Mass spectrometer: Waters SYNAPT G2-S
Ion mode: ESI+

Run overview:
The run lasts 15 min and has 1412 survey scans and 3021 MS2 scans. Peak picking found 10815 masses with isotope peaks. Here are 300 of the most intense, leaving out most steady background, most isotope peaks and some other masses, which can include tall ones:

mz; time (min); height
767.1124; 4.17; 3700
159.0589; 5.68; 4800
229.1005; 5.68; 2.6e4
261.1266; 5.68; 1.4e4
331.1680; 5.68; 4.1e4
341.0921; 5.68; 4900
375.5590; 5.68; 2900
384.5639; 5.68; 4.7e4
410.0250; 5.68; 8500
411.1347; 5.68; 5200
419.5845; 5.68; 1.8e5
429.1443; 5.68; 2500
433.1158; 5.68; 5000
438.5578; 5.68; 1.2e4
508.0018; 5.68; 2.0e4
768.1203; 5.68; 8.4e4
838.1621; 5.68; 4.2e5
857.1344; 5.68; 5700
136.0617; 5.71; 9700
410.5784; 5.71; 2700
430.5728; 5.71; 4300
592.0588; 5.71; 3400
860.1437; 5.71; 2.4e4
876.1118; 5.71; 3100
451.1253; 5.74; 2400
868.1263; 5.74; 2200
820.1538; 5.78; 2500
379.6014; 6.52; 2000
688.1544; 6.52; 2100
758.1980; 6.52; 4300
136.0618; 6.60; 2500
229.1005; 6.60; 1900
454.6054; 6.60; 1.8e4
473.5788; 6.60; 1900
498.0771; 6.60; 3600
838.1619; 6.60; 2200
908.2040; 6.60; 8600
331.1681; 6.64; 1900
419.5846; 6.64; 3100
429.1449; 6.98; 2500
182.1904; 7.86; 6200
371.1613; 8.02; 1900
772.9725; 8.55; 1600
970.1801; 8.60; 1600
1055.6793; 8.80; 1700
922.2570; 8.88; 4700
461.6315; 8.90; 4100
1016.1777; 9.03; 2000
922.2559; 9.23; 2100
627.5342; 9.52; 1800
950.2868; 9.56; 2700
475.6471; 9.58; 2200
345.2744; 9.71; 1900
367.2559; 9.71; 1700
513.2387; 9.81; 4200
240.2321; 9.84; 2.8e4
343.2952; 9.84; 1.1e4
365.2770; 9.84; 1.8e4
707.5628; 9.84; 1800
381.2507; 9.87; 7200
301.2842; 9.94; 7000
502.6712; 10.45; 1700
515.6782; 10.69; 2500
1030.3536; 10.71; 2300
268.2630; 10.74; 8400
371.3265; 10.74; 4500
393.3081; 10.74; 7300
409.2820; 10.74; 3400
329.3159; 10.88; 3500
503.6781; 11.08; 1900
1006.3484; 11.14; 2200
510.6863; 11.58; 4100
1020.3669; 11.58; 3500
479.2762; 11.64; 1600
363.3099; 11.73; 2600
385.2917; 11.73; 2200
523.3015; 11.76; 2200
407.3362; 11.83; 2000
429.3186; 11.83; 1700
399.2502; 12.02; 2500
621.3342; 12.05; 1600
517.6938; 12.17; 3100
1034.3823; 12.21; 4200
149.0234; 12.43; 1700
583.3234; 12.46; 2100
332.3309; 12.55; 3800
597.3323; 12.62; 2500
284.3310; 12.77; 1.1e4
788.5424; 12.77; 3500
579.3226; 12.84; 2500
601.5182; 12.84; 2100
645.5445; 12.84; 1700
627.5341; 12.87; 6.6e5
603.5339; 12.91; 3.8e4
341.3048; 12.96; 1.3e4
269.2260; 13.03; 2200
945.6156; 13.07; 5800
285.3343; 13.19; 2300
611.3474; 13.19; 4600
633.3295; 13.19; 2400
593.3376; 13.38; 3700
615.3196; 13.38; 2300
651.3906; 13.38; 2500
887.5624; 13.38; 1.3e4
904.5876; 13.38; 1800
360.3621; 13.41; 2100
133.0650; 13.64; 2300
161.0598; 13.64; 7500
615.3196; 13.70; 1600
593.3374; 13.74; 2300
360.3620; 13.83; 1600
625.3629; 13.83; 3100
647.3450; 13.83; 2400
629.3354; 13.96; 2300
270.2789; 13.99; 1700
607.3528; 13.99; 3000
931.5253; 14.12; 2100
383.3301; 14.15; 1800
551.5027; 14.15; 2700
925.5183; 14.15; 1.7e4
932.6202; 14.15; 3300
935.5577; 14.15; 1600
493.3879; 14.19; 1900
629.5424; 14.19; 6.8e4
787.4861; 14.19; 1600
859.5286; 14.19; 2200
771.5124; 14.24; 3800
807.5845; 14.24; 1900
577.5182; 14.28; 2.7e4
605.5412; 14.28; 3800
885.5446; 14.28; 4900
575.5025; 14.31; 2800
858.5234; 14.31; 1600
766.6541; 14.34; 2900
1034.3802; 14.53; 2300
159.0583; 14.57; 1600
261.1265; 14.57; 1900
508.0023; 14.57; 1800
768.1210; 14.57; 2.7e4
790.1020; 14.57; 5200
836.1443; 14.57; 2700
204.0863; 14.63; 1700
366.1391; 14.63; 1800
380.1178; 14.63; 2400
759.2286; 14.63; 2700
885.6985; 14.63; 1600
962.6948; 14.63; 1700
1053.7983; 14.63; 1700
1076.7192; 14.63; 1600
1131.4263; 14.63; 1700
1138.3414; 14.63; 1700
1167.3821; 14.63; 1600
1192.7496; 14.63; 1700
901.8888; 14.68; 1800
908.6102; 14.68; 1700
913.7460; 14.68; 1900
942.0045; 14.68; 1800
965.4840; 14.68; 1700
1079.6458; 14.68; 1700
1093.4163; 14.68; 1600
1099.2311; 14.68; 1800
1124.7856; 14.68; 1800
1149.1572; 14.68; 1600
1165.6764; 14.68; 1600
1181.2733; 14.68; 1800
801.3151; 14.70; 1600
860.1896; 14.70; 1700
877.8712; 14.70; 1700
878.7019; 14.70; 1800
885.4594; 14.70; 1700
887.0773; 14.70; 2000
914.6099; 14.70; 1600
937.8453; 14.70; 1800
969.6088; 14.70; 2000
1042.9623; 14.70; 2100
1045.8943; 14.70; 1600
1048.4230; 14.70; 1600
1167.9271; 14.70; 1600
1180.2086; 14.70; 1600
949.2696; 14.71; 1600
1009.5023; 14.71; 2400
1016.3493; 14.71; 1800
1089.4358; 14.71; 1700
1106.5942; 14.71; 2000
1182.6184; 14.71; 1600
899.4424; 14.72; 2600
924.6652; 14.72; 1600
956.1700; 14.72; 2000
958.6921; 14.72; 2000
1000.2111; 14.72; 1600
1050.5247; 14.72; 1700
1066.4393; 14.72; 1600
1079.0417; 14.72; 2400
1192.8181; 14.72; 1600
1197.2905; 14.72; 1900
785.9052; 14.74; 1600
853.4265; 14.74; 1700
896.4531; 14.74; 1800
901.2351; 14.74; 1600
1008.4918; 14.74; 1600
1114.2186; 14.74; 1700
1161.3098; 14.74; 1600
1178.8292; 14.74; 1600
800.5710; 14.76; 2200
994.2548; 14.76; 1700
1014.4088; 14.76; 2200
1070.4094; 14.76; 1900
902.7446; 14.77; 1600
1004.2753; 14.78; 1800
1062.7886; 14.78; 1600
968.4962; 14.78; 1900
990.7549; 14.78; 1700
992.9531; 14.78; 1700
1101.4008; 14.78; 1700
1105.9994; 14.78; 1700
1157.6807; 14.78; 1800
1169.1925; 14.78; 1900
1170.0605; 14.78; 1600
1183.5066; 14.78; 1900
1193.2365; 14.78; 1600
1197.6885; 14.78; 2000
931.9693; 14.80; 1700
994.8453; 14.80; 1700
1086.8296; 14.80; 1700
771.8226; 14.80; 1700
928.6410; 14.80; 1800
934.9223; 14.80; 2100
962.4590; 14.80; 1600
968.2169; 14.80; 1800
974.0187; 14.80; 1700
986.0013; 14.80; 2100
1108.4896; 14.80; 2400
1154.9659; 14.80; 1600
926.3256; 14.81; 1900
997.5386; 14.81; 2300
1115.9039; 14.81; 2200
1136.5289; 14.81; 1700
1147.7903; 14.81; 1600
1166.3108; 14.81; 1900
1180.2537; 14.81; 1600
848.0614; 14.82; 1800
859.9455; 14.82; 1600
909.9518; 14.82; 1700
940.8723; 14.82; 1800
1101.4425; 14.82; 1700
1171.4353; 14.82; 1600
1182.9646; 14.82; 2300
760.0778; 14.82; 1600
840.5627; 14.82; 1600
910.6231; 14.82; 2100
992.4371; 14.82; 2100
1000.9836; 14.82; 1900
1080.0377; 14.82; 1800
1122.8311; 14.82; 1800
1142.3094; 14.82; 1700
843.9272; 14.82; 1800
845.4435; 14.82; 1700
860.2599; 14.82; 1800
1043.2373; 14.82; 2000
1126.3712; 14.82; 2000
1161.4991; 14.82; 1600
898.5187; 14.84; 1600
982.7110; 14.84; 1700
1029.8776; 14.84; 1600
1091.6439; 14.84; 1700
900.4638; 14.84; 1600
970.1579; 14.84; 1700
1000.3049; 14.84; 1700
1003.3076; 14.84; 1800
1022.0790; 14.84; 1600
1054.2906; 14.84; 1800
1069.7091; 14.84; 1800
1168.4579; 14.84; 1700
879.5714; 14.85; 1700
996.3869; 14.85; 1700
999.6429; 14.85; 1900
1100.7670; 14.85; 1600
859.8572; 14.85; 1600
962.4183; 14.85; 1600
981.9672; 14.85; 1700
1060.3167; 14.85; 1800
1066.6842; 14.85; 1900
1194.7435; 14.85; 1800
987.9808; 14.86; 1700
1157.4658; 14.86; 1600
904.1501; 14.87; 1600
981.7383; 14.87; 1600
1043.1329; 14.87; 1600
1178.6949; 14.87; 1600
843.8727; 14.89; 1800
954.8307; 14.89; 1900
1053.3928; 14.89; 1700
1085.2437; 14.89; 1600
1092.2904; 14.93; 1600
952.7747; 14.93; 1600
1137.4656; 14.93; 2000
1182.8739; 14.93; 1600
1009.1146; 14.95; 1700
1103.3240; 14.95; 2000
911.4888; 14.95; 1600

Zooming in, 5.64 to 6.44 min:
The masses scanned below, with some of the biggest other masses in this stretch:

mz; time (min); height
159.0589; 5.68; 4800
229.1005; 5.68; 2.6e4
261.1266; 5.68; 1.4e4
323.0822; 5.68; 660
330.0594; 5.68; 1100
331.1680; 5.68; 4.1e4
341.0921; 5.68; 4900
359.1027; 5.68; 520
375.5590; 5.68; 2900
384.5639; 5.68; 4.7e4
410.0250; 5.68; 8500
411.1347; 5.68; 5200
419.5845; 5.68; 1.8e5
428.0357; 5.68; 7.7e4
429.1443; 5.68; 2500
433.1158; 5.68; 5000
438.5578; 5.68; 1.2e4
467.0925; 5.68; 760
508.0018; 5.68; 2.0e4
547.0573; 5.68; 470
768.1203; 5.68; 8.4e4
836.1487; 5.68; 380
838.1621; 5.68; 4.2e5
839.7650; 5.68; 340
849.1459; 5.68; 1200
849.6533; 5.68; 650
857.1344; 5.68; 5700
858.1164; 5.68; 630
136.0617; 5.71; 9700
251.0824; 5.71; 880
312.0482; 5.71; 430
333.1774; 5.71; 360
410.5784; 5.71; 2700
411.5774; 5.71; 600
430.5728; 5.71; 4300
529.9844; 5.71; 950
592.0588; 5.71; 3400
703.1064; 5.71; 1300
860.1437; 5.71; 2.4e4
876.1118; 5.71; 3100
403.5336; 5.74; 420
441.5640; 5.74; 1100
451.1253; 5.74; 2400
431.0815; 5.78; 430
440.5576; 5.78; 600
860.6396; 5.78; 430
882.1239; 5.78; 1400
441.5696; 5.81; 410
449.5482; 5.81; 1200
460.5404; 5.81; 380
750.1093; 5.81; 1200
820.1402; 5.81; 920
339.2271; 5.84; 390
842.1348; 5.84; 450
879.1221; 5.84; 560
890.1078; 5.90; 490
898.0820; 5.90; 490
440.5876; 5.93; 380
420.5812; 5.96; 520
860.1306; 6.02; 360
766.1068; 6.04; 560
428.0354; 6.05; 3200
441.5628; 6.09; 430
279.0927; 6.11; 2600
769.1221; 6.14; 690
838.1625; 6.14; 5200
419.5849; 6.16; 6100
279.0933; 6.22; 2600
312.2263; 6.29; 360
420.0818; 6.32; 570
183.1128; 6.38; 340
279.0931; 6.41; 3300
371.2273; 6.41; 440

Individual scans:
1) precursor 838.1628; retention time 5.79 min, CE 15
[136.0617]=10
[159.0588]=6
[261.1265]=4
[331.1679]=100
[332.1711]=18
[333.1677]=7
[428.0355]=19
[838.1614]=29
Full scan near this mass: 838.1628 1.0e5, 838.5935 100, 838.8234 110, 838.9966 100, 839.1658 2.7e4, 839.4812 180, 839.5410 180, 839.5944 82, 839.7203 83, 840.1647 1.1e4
Composition C25H43N7O17P3S+; not identified further. Estimated probability 0.95. Likely class: Fatty Acyls.
Assigned peaks:
159.0588 C6H11N2OS+
838.1614 C25H43N7O17P3S+ (precursor)

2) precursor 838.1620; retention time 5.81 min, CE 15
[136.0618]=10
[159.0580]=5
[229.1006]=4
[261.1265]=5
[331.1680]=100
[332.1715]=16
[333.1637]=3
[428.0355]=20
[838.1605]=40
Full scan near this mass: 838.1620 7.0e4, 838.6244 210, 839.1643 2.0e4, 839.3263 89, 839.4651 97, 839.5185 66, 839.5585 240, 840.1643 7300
Composition C25H43N7O17P3S+; not identified further. Estimated probability 0.95. Likely class: Fatty Acyls.

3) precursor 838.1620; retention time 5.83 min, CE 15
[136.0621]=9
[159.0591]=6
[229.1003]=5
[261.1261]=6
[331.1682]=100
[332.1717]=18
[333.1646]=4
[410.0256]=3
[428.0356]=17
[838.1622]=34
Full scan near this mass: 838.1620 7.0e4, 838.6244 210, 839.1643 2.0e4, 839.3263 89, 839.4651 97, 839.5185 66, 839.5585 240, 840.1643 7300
Composition C25H43N7O17P3S+; not identified further. Estimated probability 0.95. Likely class: Fatty Acyls.
Assigned peaks:
159.0591 C6H11N2OS+
838.1622 C25H43N7O17P3S+ (precursor)

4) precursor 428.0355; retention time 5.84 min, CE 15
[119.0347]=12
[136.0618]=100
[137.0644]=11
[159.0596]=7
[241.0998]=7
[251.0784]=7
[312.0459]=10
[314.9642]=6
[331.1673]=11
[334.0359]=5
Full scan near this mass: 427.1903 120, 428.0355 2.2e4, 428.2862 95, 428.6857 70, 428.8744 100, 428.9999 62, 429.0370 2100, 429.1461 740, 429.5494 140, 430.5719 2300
Appears at about the same time as scan 1, which has this ion among its fragments, so it may be a piece broken off in the ion source. Without that clue: Adenosine 3',5'-diphosphate, Nc1ncnc2c1ncn2C1OC(COP(=O)(O)O)C(OP(=O)(O)O)C1O or a close isomer (C10H15N5O10P2, [M+H]+). Estimated probability 0.94. Likely class: Purine nucleotides.
Structure candidates for C10H15N5O10P2 [M+H]+, most likely first:
Adenosine 3',5'-diphosphate, Nc1ncnc2c1ncn2C1OC(COP(=O)(O)O)C(OP(=O)(O)O)C1O 0.44
adenosine-2'-5'-diphosphate, Nc1ncnc2c1ncn2C1OC(COP(=O)(O)O)C(O)C1OP(=O)(O)O 0.13
Adenosine 5'-diphosphate, Nc1ncnc2c1ncn2C1OC(COP(=O)(O)OP(=O)(O)O)C(O)C1O 0.06
Nc1ncnc2c1ncn2C1OC(COP(=O)(O)O)C(O)(P(=O)(O)O)C1O 0.05
other 0.32
Assigned peaks:
251.0784 C8H16N2O5P+

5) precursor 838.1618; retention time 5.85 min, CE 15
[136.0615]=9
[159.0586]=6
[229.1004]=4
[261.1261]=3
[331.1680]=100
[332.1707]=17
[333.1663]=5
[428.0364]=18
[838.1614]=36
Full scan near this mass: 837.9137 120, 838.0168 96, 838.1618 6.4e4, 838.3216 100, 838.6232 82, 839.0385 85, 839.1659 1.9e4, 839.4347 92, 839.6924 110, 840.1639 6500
Composition C25H43N7O17P3S+; not identified further. Estimated probability 0.95. Likely class: Fatty Acyls.
Assigned peaks:
159.0586 C6H11N2OS+
838.1614 C25H43N7O17P3S+ (precursor)

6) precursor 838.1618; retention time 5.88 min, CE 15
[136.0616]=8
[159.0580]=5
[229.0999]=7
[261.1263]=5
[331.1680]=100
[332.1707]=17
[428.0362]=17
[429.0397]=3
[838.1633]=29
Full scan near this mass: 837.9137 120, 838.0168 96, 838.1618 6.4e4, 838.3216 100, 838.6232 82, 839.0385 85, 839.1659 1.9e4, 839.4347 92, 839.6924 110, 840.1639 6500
Composition C25H43N7O17P3S+; not identified further. Estimated probability 0.95. Likely class: Fatty Acyls.

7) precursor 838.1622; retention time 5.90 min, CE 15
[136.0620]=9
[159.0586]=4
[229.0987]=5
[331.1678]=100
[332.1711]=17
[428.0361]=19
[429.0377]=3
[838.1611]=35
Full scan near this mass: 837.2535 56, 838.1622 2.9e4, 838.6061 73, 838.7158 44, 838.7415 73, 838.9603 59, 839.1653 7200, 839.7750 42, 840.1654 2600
Composition C25H43N7O17P3S+; not identified further. Estimated probability 0.95. Likely class: Fatty Acyls.

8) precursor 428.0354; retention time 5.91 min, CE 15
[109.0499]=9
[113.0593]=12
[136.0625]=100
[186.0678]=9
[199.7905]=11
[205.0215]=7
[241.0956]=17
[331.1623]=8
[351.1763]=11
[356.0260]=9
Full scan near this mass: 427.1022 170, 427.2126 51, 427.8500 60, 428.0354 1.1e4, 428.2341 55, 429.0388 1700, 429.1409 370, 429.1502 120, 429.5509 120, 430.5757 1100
Comes out with scan 1, whose fragments include this mass, so it may be a piece formed before the scan. Going by this scan only: Composition C10H16N5O10P2+; not identified further. Estimated probability 0.94.
Structure candidates for C10H15N5O10P2 [M+H]+, most likely first:
Adenosine 5'-diphosphate, Nc1ncnc2c1ncn2C1OC(COP(=O)(O)OP(=O)(O)O)C(O)C1O 0.07
adenosine-2'-5'-diphosphate, Nc1ncnc2c1ncn2C1OC(COP(=O)(O)O)C(O)C1OP(=O)(O)O 0.03
other 0.90
Assigned peaks:
113.0593 C6H9O2+

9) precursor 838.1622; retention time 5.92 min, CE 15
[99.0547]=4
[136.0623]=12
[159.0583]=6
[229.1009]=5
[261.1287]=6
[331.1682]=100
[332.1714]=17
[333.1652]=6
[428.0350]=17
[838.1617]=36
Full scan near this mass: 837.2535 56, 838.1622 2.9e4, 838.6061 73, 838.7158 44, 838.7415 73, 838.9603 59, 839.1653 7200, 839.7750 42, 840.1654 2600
Composition C25H43N7O17P3S+; not identified further. Estimated probability 0.95. Likely class: Fatty Acyls.
Assigned peaks:
159.0583 C6H11N2OS+
838.1617 C25H43N7O17P3S+ (precursor)

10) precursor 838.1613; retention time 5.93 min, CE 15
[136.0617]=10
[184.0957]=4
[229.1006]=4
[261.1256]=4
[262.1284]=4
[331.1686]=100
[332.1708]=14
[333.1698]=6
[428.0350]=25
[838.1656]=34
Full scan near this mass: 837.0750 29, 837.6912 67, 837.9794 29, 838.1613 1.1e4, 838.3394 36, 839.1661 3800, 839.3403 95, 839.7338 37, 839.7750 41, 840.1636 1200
Composition C25H43N7O17P3S+; not identified further. Estimated probability 0.95. Likely class: Fatty Acyls.

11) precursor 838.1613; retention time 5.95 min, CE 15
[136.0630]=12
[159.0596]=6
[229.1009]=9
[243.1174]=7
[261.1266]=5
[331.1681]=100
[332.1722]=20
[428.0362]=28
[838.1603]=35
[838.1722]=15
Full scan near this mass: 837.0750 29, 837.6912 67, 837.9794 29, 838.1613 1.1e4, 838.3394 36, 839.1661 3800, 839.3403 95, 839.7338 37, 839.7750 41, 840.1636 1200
Composition C25H43N7O17P3S+; not identified further. Estimated probability 0.95. Likely class: Fatty Acyls.
Assigned peaks:
159.0596 C6H11N2OS+
838.1603 C25H43N7O17P3S+ (precursor)

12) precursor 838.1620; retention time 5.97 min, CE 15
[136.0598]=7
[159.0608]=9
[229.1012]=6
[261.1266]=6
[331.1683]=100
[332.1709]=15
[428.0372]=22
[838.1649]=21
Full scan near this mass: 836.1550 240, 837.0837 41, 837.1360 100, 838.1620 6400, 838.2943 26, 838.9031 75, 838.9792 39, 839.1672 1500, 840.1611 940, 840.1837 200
Composition C25H43N7O17P3S+; not identified further. Estimated probability 0.95. Likely class: Fatty Acyls.

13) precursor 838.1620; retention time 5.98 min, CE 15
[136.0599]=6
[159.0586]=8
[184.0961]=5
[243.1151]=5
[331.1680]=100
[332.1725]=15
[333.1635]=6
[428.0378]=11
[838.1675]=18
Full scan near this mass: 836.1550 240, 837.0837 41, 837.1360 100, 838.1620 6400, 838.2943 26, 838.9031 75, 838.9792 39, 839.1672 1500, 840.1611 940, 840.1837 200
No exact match. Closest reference: 2,3-butenoyl CoA, CC=CC(=O)SCCNC(=O)CCNC(=O)C(O)C(C)(C)COP(=O)(O)OP(=O)(O)OCC1OC(n2cnc3c(N)ncnc32)C(O)C1OP(=O)(O)O ([M+H]+ 836.1487), shifted by +2.0157 (+H2). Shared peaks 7, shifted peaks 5. Formula C25H42N7O17P3S, [M+H]+. Suggests two more hydrogens (a reduced form). The scaffold is a hypothesis.
Assigned peaks:
159.0586 C6H11N2OS+
838.1675 C25H43N7O17P3S+ (precursor)

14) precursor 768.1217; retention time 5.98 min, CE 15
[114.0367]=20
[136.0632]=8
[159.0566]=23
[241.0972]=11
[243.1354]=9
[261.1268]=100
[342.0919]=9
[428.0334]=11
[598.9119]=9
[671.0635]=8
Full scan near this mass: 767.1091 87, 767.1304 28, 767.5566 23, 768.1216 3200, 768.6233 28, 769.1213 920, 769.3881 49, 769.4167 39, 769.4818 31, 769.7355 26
[M+H]+ of C21H36N7O16P3S, probably Coenzyme a, CC(C)(COP(=O)(O)OP(=O)(O)OCC1OC(n2cnc3c(N)ncnc32)C(O)C1OP(=O)(O)O)C(O)C(=O)NCCC(=O)NCCS. Estimated probability 0.77. Likely class: Purine nucleotides.
Structure candidates for C21H36N7O16P3S [M+H]+, most likely first:
Coenzyme a, CC(C)(COP(=O)(O)OP(=O)(O)OCC1OC(n2cnc3c(N)ncnc32)C(O)C1OP(=O)(O)O)C(O)C(=O)NCCC(=O)NCCS 0.77
CC(C)(COP(=O)(O)OP(=O)(O)OCC1OC(n2cnc3c(N)ncnc32)C(OP(=O)(O)O)C1O)C(O)C(=O)NCCC(=O)NCCS 0.05
CC(C)(COP(=O)(OCC1OC(n2cnc3c(N)ncnc32)C(O)C1OP(=O)(O)O)OP(=O)(O)O)C(O)C(=O)NCCC(=O)NCCS 0.04
CC(C)(CC(O)C(=O)NCCC(=O)NCCS)OP(=O)(O)OP(=O)(O)OCC1OC(n2cnc3c(N)ncnc32)C(O)C1OP(=O)(O)O 0.03
other 0.11
Assigned peaks:
114.0367 C5H8NS+

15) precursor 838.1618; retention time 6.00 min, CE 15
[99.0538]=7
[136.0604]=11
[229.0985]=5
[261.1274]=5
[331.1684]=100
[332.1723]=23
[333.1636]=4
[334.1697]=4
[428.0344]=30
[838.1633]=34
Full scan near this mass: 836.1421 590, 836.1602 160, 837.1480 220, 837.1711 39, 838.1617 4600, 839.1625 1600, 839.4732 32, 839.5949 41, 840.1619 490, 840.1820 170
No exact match. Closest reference: Acetyl-CoA, CC(=O)SCCNC(=O)CCNC(=O)C(O)C(C)(C)COP(=O)(O)OP(=O)(O)OCC1OC(n2cnc3c(N)ncnc32)C(O)C1OP(=O)(O)O ([M+H]+ 810.1331), shifted by +28.0313 (+C2H4). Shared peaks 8, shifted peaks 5. That gives C25H42N7O17P3S ([M+H]+). The formula is firmer than the structure.
Assigned peaks:
99.0538 C4H7N2O+
838.1633 C25H43N7O17P3S+ (precursor)

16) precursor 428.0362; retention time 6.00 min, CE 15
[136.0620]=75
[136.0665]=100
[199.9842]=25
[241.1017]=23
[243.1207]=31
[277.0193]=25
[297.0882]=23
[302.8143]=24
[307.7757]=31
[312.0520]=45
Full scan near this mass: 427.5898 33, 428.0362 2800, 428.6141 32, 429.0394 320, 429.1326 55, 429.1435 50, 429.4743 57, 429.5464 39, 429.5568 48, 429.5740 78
Elutes with scan 14, which has this ion among its fragments, so it may be a piece formed before the scan. Without that clue: Ion formula probably C10H16N5O10P2+.

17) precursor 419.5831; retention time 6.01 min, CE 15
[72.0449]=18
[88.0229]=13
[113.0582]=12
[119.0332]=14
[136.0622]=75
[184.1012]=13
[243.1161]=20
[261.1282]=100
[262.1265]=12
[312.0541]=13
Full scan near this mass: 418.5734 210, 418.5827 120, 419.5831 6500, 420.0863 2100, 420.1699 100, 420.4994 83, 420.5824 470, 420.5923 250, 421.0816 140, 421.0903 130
Not annotated.

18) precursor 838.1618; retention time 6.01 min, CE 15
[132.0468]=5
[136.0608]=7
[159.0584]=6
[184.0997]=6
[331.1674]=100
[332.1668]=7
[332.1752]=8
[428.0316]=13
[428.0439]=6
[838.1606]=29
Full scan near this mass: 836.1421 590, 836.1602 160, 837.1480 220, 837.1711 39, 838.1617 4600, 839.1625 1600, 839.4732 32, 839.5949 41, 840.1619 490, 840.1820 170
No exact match. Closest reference: Acetyl-CoA, CC(=O)SCCNC(=O)CCNC(=O)C(O)C(C)(C)COP(=O)(O)OP(=O)(O)OCC1OC(n2cnc3c(N)ncnc32)C(O)C1OP(=O)(O)O ([M+H]+ 810.1331), shifted by +28.0313 (+C2H4). (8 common, 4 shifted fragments) Ion C25H43N7O17P3S+, neutral C25H42N7O17P3S. Treat the relationship as a lead only.
Assigned peaks:
159.0584 C6H11N2OS+
838.1606 C25H43N7O17P3S+ (precursor)

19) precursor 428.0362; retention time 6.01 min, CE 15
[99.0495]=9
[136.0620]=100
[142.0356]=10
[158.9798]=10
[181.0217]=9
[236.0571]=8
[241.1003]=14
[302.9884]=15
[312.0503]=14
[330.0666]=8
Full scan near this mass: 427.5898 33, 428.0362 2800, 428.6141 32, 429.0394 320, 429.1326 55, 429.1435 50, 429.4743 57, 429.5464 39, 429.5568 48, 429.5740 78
Appears at about the same time as scan 14, whose fragments include this mass, so it may be a piece formed before the scan. From this scan alone: Likely Adenosine 3',5'-diphosphate, Nc1ncnc2c1ncn2C1OC(COP(=O)(O)O)C(OP(=O)(O)O)C1O or a close isomer (C10H15N5O10P2, [M+H]+). Estimated probability 0.87. Likely class: Purine nucleotides.
Structure candidates for C10H15N5O10P2 [M+H]+, most likely first:
Adenosine 3',5'-diphosphate, Nc1ncnc2c1ncn2C1OC(COP(=O)(O)O)C(OP(=O)(O)O)C1O 0.38
Adenosine 5'-diphosphate, Nc1ncnc2c1ncn2C1OC(COP(=O)(O)OP(=O)(O)O)C(O)C1O 0.06
adenosine-2'-5'-diphosphate, Nc1ncnc2c1ncn2C1OC(COP(=O)(O)O)C(O)C1OP(=O)(O)O 0.04
Nc1ncnc2c1ncn2C1(P(=O)(O)O)OC(CO)C(O)C1(O)P(=O)(O)O 0.03
other 0.49
Assigned peaks:
236.0571 C8H16NO3P2+

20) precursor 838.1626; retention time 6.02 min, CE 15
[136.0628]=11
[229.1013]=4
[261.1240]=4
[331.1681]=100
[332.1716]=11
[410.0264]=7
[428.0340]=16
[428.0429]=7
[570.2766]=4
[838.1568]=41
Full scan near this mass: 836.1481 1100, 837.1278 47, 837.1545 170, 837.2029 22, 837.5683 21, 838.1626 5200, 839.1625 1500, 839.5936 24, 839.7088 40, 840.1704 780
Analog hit: Acetyl-CoA | CC(=O)SCCNC(=O)CCNC(=O)C(O)C(C)(C)COP(=O)(O)OP(=O)(O)OCC1OC(n2cnc3c(N)ncnc32)C(O)C1OP(=O)(O)O | [M+H]+ | delta +28.0313 | +C2H4. (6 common, 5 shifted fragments) Formula C25H42N7O17P3S, [M+H]+. The link is tentative.

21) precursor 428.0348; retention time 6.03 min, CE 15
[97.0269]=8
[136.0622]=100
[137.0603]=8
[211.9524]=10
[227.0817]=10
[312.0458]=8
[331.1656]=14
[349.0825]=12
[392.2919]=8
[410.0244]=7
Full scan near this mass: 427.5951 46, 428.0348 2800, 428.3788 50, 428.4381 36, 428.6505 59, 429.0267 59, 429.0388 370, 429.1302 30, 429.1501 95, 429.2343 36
Ion formula probably C10H16N5O10P2+. Estimated probability 0.87.
Structure candidates for C10H15N5O10P2 [M+H]+, most likely first:
adenosine-2'-5'-diphosphate, Nc1ncnc2c1ncn2C1OC(COP(=O)(O)O)C(O)C1OP(=O)(O)O 0.18
Adenosine 5'-diphosphate, Nc1ncnc2c1ncn2C1OC(COP(=O)(O)OP(=O)(O)O)C(O)C1O 0.13
Adenosine 3',5'-diphosphate, Nc1ncnc2c1ncn2C1OC(COP(=O)(O)O)C(OP(=O)(O)O)C1O 0.09
other 0.60
Assigned peaks:
97.0269 C5H5O2+
410.0244 C10H14N5O9P2+

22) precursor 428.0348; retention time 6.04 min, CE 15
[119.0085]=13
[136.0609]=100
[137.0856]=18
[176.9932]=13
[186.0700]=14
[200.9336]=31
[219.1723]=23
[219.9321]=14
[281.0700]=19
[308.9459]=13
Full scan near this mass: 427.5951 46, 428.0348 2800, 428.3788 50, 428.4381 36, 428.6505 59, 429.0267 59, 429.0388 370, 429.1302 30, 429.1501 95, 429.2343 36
Ion formula probably C10H16N5O10P2+. Estimated probability 0.63.
Structure candidates for C10H15N5O10P2 [M+H]+, most likely first:
Adenosine 5'-diphosphate, Nc1ncnc2c1ncn2C1OC(COP(=O)(O)OP(=O)(O)O)C(O)C1O 0.22
other 0.78
Assigned peaks:
119.0085 C2H3N2O4+
186.0700 C3H12N3O6+
200.9336 C2H3O7P2+

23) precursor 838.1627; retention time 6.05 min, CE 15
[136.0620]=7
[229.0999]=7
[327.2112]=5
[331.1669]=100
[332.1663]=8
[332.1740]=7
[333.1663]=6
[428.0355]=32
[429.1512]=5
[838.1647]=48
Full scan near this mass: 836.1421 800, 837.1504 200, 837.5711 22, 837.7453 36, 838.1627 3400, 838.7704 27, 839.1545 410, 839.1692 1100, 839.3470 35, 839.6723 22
Level 3: related to the [M+H]+ ion of 2,3-butenoyl CoA, CC=CC(=O)SCCNC(=O)CCNC(=O)C(O)C(C)(C)COP(=O)(O)OP(=O)(O)OCC1OC(n2cnc3c(N)ncnc32)C(O)C1OP(=O)(O)O, with +H2 (+2.0157 Da). 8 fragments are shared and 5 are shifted. Ion C25H43N7O17P3S+, neutral C25H42N7O17P3S. Most simply two more hydrogens (a reduced form), position undetermined. The scaffold is a hypothesis.

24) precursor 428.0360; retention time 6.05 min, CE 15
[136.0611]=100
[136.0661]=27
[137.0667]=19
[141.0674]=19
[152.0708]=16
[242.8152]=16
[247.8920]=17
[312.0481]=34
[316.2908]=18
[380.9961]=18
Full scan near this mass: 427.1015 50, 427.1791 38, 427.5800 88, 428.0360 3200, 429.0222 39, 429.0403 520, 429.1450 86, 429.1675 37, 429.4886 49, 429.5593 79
Ion formula probably C10H16N5O10P2+. Estimated probability 0.60.
Assigned peaks:
380.9961 C9H11N4O9P2+

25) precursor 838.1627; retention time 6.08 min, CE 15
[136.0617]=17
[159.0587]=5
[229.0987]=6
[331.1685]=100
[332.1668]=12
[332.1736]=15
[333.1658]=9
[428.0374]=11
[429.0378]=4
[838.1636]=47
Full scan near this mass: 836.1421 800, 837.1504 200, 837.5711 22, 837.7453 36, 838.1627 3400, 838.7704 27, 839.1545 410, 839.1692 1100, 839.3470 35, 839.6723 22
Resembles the [M+H]+ spectrum of Acetyl-CoA (CC(=O)SCCNC(=O)CCNC(=O)C(O)C(C)(C)COP(=O)(O)OP(=O)(O)OCC1OC(n2cnc3c(N)ncnc32)C(O)C1OP(=O)(O)O, m/z 810.1331); the precursor differs by +C2H4. 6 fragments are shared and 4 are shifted. Ion C25H43N7O17P3S+, neutral C25H42N7O17P3S. The link is tentative.
Assigned peaks:
159.0587 C6H11N2OS+
838.1636 C25H43N7O17P3S+ (precursor)

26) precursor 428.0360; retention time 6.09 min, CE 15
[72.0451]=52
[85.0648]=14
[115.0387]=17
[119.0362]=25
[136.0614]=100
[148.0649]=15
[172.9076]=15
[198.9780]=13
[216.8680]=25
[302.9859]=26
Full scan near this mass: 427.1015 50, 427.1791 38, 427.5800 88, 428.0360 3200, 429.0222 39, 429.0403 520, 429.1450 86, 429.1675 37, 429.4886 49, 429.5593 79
[M+H]+ of C10H15N5O10P2; a weak lead is Adenosine 5'-diphosphate, Nc1ncnc2c1ncn2C1OC(COP(=O)(O)OP(=O)(O)O)C(O)C1O or something close to it. Estimated probability 0.64. Likely class: Purine nucleotides.
Structure candidates for C10H15N5O10P2 [M+H]+, most likely first:
Adenosine 5'-diphosphate, Nc1ncnc2c1ncn2C1OC(COP(=O)(O)OP(=O)(O)O)C(O)C1O 0.29
Nc1ncnc2c1ncn2C1(P(=O)(O)O)OC(COP(=O)(O)O)C(O)C1O 0.04
adenosine-2'-5'-diphosphate, Nc1ncnc2c1ncn2C1OC(COP(=O)(O)O)C(O)C1OP(=O)(O)O 0.03
other 0.64
Assigned peaks:
72.0451 C3H6NO+
85.0648 C5H9O+
115.0387 C5H7O3+

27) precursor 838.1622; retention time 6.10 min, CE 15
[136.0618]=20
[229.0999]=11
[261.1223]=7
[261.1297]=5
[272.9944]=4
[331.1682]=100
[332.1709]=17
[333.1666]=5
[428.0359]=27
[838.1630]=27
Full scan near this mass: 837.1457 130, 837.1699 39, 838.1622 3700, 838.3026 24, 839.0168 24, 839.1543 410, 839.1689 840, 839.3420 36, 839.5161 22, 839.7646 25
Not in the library, but it fragments like betamethoxyvaleroyl CoA (CCCCC(=O)CC(=O)SCCNC(=O)CCNC(=O)C(O)C(C)(C)COP(=O)(O)OP(=O)(O)OCC1OC(n2cnc3c(N)ncnc32)C(O)C1OP(=O)(O)O) offset by -56.0262 = -C3H4O. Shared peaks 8, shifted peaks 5. Ion C25H43N7O17P3S+, neutral C25H42N7O17P3S. The formula is firmer than the structure.

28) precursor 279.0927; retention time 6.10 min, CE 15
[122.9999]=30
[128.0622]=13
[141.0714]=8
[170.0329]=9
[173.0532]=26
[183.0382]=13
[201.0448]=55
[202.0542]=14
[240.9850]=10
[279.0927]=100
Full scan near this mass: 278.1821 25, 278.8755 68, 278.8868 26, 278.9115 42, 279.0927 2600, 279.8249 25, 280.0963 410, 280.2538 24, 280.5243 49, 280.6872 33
Best structure, with high confidence: Triphenylphosphine oxide, O=P(c1ccccc1)(c1ccccc1)c1ccccc1 (C18H15OP, [M+H]+).

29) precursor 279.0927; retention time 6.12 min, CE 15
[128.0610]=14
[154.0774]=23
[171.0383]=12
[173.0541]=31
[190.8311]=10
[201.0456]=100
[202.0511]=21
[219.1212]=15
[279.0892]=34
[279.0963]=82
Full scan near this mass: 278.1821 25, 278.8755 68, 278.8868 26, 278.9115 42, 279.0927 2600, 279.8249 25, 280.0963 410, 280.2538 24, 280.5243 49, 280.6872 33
Composition C18H16OP+; not identified further. A better scan would help confirm this.

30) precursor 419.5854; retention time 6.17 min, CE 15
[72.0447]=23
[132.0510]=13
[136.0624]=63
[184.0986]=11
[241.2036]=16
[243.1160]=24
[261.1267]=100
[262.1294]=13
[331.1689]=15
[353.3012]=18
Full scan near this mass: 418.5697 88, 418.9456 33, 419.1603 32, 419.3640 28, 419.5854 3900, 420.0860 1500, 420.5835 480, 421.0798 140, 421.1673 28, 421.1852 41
No confident match or formula.

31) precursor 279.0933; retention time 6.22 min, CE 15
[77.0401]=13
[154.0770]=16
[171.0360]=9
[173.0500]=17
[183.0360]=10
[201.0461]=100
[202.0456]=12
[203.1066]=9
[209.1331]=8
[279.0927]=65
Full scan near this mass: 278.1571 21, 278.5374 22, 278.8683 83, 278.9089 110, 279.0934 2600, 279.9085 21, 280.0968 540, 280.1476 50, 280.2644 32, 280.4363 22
C18H16OP+; most likely C18H15OP as [M+H]+. No structure assigned. Estimated probability 0.93. Likely class: Benzene and substituted derivatives. A better scan would help confirm this.
Structure candidates for C18H15OP [M+H]+, most likely first:
Triphenylphosphine oxide, O=P(c1ccccc1)(c1ccccc1)c1ccccc1 0.10
other 0.90
Assigned peaks:
201.0461 C12H10OP+
279.0927 C18H16OP+ (precursor)

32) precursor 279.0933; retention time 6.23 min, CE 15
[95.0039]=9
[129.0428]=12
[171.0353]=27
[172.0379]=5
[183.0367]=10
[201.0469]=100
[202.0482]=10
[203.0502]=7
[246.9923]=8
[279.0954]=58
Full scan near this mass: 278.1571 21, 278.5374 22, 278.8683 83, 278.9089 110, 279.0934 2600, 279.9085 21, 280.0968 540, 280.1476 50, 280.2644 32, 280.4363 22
[M+H]+ of C18H15OP, probably Triphenylphosphine oxide, O=P(c1ccccc1)(c1ccccc1)c1ccccc1. Estimated probability 0.71. Likely class: Benzene and substituted derivatives.
Structure candidates for C18H15OP [M+H]+, most likely first:
Triphenylphosphine oxide, O=P(c1ccccc1)(c1ccccc1)c1ccccc1 0.71
other 0.29
Assigned peaks:
201.0469 C12H10OP+ (*P(=O)(c1ccccc1)c1ccccc1)
279.0954 C18H16OP+ (precursor)

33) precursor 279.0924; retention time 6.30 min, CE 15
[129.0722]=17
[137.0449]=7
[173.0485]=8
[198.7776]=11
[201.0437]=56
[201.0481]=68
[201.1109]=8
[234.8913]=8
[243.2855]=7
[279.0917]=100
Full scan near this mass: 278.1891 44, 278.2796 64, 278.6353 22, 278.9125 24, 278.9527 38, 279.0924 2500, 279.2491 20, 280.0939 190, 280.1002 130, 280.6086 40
Ion formula probably C18H16OP+.

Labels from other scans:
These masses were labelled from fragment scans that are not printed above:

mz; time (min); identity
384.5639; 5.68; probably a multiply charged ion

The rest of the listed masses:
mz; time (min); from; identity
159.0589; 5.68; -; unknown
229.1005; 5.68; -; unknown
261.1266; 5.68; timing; probably an in-source fragment of the molecule that gives 768.1203 (likely Coenzyme a)
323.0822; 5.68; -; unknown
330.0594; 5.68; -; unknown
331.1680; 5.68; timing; probably an in-source fragment of the molecule that gives 838.1621 (C25H42N7O17P3S)
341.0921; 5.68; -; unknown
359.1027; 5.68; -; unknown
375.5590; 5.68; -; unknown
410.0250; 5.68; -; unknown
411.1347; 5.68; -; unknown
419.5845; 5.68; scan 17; unknown
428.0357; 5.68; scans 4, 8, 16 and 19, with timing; Adenosine 3',5'-diphosphate or an isomer, C10H15N5O10P2 [M+H]+, though it may just be an in-source fragment of the molecule that gives 768.1203 (likely Coenzyme a)
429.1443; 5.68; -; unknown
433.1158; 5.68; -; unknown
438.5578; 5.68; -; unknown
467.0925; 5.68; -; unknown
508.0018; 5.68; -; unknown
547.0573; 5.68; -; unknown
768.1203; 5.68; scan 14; likely Coenzyme a, C21H36N7O16P3S [M+H]+
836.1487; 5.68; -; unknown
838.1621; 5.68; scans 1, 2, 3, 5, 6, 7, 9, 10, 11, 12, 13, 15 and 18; probably C25H42N7O17P3S [M+H]+
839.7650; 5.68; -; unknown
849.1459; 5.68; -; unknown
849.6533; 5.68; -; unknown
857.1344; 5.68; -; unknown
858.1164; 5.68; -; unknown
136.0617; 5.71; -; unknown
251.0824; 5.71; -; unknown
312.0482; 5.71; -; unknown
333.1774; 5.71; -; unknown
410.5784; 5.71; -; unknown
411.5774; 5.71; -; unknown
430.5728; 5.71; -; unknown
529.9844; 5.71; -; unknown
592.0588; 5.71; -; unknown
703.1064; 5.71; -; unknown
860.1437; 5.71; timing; probably [M+Na]+ of the molecule that gives 838.1621 (C25H42N7O17P3S)
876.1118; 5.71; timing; probably [M+K]+ of the molecule that gives 838.1621 (C25H42N7O17P3S)
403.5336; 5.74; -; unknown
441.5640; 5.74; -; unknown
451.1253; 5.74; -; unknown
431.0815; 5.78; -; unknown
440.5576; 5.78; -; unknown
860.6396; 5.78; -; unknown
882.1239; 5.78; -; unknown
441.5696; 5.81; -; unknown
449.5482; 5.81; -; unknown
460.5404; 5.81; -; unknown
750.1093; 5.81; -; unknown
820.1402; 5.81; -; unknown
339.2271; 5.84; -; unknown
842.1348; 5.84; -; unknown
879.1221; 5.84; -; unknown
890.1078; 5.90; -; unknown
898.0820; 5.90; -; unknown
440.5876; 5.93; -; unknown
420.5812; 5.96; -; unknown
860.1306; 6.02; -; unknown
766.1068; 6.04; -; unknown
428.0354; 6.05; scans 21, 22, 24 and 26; tentatively Adenosine 5'-diphosphate or an isomer, C10H15N5O10P2 [M+H]+
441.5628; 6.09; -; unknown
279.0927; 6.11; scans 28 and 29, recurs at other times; likely Triphenylphosphine oxide, C18H15OP [M+H]+, usually a lab contaminant (perhaps background, or a peak's tail)
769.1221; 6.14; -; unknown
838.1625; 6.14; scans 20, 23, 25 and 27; probably C25H42N7O17P3S [M+H]+
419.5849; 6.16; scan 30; unknown
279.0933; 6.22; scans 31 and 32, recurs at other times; likely Triphenylphosphine oxide, C18H15OP [M+H]+, usually a lab contaminant (perhaps background, or a peak's tail)
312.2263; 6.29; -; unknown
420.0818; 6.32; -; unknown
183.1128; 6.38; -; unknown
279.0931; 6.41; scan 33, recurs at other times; tentatively C18H16OP+ (perhaps background, or a peak's tail)
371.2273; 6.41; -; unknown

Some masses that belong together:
- At 5.68 min, 2 masses probably come from one molecule, likely Coenzyme a (C21H36N7O16P3S): 768.1203 [M+H]+ and 261.1266 fragment.
- At 5.68 min, 4 masses probably come from one molecule, C25H42N7O17P3S: 838.1621 [M+H]+, 860.1437 [M+Na]+, 876.1118 [M+K]+ and 331.1680 fragment.